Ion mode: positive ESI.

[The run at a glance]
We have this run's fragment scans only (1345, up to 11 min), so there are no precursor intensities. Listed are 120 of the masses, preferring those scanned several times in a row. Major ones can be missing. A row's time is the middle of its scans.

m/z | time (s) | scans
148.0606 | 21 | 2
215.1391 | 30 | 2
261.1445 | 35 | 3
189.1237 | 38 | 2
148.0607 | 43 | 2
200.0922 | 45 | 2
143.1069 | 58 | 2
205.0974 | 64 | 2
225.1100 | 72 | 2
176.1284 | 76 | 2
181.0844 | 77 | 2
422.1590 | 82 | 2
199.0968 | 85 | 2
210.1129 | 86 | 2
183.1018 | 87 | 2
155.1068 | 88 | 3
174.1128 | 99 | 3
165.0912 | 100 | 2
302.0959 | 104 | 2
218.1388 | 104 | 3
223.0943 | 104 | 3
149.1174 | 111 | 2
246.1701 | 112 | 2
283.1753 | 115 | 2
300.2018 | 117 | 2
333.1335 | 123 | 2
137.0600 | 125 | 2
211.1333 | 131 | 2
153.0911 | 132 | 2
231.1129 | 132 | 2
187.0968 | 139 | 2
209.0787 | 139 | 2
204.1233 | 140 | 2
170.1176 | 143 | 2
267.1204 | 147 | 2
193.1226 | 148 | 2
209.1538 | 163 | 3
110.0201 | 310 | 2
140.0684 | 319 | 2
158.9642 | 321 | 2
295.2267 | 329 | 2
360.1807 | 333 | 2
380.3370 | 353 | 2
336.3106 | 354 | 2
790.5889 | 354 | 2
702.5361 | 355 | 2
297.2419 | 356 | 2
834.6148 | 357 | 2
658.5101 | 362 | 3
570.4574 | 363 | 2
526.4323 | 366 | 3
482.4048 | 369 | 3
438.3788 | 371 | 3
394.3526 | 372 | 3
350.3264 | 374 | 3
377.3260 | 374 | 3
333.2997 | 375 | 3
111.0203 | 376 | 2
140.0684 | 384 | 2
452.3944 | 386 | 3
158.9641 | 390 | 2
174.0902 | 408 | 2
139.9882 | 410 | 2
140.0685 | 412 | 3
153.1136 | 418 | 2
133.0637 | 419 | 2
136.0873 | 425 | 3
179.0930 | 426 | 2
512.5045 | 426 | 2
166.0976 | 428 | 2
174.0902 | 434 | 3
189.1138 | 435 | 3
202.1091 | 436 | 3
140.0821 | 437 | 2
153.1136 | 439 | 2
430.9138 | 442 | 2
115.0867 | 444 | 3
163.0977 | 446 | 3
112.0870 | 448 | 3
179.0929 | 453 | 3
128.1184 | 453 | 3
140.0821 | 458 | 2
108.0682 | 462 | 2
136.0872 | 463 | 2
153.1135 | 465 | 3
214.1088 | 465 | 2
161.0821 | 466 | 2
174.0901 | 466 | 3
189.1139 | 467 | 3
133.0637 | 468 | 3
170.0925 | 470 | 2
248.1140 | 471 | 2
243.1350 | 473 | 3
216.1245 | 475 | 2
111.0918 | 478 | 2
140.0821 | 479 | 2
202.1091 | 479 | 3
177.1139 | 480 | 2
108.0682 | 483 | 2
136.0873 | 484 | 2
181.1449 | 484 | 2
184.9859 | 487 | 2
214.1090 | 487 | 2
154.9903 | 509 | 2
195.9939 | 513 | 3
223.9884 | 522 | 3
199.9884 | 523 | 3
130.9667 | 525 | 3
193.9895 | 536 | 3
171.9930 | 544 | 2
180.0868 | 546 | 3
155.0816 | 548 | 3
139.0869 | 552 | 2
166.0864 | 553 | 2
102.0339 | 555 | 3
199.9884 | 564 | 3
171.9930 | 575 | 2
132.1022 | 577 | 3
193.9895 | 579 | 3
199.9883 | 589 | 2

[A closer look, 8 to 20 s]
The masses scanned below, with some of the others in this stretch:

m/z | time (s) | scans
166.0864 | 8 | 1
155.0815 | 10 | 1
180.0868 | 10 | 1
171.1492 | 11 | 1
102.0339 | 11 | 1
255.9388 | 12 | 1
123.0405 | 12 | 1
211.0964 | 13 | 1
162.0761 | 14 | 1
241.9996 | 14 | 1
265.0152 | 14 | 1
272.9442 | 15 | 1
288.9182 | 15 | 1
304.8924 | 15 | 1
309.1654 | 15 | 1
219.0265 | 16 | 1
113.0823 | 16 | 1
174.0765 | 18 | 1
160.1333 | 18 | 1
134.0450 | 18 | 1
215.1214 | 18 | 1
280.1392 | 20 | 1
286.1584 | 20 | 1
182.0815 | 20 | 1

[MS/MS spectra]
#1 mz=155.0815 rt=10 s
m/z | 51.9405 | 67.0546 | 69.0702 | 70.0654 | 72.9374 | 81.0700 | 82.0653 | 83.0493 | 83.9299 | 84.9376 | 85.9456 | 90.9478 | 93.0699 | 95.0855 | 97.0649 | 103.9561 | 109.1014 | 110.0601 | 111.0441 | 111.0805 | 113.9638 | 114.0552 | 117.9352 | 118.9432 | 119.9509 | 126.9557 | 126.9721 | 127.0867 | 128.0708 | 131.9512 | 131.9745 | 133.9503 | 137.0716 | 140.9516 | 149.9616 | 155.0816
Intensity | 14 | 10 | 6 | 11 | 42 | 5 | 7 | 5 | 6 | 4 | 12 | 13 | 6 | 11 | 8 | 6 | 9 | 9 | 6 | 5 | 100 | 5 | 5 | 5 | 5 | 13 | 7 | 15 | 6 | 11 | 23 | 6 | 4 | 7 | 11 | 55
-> C7H11N2O2+; most likely C7H10N2O2 as [M+H]+. No structure assigned. Much of the strong signal is not assigned to this ion.

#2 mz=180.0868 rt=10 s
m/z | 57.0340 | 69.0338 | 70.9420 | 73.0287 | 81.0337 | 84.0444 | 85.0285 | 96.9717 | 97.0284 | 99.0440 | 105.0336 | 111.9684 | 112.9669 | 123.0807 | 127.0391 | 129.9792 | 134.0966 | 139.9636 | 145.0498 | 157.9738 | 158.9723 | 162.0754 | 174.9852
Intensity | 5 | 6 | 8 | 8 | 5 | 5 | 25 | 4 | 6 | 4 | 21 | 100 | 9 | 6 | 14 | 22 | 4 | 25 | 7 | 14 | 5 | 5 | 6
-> Best ion formula, uncertain: C6H14NO5+. Much of the strong signal is not assigned to this ion.

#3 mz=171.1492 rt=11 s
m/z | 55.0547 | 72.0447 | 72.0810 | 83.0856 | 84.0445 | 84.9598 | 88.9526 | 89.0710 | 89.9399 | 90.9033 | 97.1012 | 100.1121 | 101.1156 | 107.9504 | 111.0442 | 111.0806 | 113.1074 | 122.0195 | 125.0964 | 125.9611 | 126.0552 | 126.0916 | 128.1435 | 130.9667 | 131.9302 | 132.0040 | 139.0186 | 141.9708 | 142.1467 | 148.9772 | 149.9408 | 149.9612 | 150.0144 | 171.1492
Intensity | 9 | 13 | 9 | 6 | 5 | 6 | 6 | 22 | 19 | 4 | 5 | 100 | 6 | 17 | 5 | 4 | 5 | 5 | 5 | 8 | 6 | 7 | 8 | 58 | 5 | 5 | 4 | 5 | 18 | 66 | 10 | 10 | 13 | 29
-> C9H19N2O+; most likely C9H18N2O as [M+H]+. No structure assigned.

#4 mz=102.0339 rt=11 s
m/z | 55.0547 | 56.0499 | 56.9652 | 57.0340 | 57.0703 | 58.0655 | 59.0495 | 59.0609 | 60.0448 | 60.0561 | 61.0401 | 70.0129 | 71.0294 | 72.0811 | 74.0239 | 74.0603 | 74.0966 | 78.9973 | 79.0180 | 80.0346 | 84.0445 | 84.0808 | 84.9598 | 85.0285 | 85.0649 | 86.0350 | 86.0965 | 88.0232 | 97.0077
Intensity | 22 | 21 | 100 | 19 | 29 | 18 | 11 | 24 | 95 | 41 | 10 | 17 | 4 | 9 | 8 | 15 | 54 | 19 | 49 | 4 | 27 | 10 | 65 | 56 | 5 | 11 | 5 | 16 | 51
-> No confident formula. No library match.

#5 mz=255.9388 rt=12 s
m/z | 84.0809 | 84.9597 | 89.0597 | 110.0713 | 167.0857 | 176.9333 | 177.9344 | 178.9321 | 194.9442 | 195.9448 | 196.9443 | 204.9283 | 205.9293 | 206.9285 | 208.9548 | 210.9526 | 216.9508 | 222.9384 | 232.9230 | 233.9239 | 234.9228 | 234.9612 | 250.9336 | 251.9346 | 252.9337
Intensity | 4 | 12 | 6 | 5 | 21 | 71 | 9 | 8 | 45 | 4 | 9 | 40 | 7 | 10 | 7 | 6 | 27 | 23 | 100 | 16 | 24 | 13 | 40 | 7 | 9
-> Reads as inorganic or metal-containing ion. (p = 0.80)

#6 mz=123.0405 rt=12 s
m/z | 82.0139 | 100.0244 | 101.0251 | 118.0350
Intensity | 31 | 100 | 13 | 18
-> Reads as magnesium adduct ion (MgC4H7N2O+). (p = 0.60)

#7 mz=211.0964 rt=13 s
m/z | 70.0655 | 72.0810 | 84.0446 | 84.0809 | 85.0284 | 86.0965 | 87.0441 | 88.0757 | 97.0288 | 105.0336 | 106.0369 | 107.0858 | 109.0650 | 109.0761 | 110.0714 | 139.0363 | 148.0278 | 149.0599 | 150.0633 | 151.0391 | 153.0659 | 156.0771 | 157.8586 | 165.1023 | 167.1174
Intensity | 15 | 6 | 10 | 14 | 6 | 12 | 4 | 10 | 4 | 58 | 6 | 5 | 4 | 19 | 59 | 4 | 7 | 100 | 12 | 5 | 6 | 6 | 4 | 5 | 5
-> Small ions: 156.0771 C6H10N3O2+, 153.0659 C7H9N2O2+, 110.0714 C5H8N3+, 109.0761 C6H9N2+, 88.0757 C4H10NO+, 85.0284 C4H5O2+, 72.0810 C4H10N+, 70.0655 C4H8N+. Commonly read as 110.0714 (histidine immonium), 70.0655 (proline immonium), though other structures fit. No confident formula. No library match.

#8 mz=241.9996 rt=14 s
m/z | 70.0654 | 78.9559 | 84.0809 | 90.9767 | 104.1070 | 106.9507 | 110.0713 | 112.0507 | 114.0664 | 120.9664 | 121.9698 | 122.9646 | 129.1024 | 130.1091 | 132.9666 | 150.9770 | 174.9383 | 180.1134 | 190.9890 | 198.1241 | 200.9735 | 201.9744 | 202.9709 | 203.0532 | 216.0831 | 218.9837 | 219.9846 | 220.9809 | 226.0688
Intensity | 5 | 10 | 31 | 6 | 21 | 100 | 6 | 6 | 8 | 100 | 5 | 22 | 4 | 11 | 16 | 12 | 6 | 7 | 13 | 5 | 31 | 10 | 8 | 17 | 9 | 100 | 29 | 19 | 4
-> Reads as inorganic or metal-containing ion. A better scan would help confirm this. (p = 0.78)

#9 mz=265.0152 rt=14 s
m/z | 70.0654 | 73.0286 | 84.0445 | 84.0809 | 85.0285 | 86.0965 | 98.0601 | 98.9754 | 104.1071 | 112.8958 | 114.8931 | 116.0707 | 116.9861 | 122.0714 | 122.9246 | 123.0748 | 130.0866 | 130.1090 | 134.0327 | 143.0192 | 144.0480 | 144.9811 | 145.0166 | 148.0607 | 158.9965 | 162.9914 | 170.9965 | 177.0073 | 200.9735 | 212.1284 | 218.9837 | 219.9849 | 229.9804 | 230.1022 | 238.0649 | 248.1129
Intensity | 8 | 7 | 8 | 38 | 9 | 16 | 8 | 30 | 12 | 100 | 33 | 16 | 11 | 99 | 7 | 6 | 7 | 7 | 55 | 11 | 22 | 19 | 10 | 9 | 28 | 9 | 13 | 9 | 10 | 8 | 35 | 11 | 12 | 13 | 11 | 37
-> Reads as calcium adduct ion (CaC12H10O3Na+). A better scan would help confirm this. (p = 0.72)

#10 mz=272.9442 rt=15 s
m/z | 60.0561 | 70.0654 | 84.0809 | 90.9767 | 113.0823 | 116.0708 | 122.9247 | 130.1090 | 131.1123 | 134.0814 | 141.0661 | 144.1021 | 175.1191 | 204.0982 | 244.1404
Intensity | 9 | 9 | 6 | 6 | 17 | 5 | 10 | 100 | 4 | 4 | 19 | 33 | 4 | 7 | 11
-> Reads as inorganic or metal-containing ion. A better scan would help confirm this. (p = 0.78)

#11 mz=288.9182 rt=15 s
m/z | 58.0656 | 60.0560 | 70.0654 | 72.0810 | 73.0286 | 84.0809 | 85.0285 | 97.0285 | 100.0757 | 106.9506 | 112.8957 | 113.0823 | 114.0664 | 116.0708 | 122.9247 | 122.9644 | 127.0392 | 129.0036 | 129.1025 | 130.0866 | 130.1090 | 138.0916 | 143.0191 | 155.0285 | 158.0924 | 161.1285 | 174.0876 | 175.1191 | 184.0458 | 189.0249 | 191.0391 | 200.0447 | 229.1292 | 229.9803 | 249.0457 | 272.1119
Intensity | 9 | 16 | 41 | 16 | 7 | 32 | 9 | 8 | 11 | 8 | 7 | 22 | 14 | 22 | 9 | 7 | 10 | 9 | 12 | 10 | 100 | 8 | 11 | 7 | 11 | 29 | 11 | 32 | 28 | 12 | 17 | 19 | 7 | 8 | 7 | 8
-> Reads as inorganic or metal-containing ion. A better scan would help confirm this. (p = 0.73)

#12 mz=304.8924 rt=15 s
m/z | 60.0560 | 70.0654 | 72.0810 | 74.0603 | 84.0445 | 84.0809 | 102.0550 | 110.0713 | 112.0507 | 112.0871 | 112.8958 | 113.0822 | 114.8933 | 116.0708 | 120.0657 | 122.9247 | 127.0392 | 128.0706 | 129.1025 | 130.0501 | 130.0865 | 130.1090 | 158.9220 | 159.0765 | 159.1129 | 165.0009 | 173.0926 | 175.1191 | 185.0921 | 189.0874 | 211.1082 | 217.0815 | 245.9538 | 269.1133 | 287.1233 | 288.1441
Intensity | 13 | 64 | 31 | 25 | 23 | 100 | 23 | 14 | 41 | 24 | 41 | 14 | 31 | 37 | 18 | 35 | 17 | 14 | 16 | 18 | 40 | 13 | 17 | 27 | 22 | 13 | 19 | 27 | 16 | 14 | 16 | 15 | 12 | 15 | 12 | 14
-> Reads as inorganic or metal-containing ion. A better scan would help confirm this. (p = 0.78)

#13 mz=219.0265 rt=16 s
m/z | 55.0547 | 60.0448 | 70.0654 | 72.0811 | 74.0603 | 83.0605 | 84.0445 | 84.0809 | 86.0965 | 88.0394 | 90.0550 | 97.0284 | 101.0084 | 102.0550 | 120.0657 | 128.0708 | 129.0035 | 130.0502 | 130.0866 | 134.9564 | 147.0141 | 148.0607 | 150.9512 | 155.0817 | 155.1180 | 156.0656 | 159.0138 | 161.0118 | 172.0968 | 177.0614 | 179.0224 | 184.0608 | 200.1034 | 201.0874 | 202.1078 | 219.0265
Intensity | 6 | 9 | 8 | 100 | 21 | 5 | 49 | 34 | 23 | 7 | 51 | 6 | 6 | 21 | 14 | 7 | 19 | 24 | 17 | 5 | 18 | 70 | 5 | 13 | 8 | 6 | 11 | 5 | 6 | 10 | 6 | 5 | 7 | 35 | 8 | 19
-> Small ions: 130.0502 C5H8NO3+, 102.0550 C4H8NO2+, 97.0284 C5H5O2+, 90.0550 C3H8NO2+, 88.0394 C3H6NO2+, 84.0445 C4H6NO+, 83.0605 C4H7N2+, 74.0603 C3H8NO+, 70.0654 C4H8N+, 60.0448 C2H6NO+. Commonly read as 84.0445 (glutamate or glutamine fragment), though other structures fit. No confident formula. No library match.

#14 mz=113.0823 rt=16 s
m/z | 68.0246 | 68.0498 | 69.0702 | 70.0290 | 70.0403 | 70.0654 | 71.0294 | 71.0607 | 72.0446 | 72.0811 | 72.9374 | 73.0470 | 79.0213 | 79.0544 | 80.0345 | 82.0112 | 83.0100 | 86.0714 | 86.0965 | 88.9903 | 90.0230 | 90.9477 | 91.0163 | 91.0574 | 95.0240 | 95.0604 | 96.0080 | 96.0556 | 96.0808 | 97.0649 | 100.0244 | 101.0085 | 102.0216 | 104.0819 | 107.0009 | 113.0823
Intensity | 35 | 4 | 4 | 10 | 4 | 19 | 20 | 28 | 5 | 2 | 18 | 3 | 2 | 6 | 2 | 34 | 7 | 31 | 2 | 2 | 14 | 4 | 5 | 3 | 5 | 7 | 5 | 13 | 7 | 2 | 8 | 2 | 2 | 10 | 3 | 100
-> C4H9N4+; most likely C4H8N4 as [M+H]+. No structure assigned.

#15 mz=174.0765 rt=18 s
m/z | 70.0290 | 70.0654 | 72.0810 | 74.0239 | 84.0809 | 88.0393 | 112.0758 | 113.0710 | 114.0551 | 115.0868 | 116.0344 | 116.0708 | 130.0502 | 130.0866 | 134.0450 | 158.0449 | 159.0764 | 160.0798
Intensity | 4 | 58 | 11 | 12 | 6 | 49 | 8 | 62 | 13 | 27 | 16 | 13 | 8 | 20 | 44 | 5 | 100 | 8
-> Best ion formula, uncertain: C7H12NO4+. (p = 0.50).
Peak formulas, by exact mass: 158.0449 = C6H8NO4+ (CH4 lost); 134.0450 = C4H8NO4+ (C3H4 lost); 130.0866 = C6H12NO2+ (CO2 lost); 130.0502 = C5H8NO3+ (C2H4O lost); 116.0708 = C5H10NO2+ (C2H2O2 lost); 116.0344 = C4H6NO3+ (C3H6O lost); 114.0551 = C5H8NO2+ (C2H4O2 lost); 112.0758 = C6H10NO+ (CH2O3 lost); 88.0393 = C3H6NO2+ (C4H6O2 lost); 84.0809 = C5H10N+ (C2H2O4 lost); 74.0239 = C2H4NO2+; 72.0810 = C4H10N+; 70.0654 = C4H8N+; 70.0290 = C3H4NO+

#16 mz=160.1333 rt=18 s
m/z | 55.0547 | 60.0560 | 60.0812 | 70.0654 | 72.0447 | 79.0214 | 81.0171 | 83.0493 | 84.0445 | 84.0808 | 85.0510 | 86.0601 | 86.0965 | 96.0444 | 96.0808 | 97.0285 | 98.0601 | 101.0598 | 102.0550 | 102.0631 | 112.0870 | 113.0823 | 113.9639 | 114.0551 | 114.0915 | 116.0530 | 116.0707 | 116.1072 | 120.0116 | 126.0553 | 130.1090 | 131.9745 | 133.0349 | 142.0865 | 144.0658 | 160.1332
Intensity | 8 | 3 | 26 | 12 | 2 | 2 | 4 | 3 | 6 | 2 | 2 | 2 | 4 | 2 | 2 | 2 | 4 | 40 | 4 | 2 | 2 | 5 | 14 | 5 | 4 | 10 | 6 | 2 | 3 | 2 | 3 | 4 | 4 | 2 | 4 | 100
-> The ion is C8H18NO2+. A better scan would help confirm this. (p = 0.98).
Peak formulas, by exact mass: 160.1332 = C8H18NO2+ (precursor); 116.1072 = C6H14NO+ (C2H4O lost); 116.0707 = C5H10NO2+ (C3H8 lost); 114.0915 = C6H12NO+ (C2H6O lost); 102.0550 = C4H8NO2+ (C4H10 lost); 101.0598 = C5H9O2+ (C3H9N lost); 98.0601 = C5H8NO+; 96.0808 = C6H10N+; 86.0965 = C5H12N+ (C3H6O2 lost); 86.0601 = C4H8NO+ (C4H10O lost); 84.0808 = C5H10N+ (C3H8O2 lost); 84.0445 = C4H6NO+; 83.0493 = C5H7O+; 72.0447 = C3H6NO+ (C5H12O lost); 70.0654 = C4H8N+ (C4H10O2 lost); 60.0812 = C3H10N+; 55.0547 = C4H7+

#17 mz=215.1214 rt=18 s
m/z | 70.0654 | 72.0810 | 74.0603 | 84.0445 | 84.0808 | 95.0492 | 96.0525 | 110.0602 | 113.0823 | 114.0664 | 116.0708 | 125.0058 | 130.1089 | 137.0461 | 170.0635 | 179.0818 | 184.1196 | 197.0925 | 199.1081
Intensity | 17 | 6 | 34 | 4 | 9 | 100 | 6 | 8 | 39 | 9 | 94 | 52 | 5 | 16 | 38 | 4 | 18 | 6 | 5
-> C10H19N2OS+; most likely C10H18N2OS as [M+H]+. No structure assigned.

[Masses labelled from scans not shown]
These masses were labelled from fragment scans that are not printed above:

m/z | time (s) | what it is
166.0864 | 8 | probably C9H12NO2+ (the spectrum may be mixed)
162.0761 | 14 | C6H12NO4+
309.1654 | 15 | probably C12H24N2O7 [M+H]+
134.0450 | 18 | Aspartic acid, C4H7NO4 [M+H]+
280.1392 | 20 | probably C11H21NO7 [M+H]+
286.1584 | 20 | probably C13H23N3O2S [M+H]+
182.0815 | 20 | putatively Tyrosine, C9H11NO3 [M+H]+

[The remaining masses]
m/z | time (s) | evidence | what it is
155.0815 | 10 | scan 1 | probably C7H10N2O2 [M+H]+ (the spectrum may be mixed)
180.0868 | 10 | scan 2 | tentatively C6H14NO5+ (the spectrum may be mixed)
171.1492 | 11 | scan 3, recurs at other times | probably C9H18N2O [M+H]+ (perhaps background, or a peak's tail)
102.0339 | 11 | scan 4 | no label
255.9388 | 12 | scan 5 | probably an inorganic or metal-containing ion
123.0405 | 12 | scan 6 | probably a magnesium adduct ion
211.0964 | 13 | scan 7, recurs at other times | no label (perhaps background, or a peak's tail)
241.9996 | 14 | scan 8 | probably an inorganic or metal-containing ion
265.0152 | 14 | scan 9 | probably a calcium adduct ion
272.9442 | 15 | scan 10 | probably an inorganic or metal-containing ion
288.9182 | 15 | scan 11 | probably an inorganic or metal-containing ion
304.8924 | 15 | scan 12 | probably an inorganic or metal-containing ion
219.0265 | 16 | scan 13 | no label
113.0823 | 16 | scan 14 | probably C4H8N4 [M+H]+
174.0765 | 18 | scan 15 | tentatively C7H12NO4+
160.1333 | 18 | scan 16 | probably C8H18NO2+
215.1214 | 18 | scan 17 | probably C10H18N2OS [M+H]+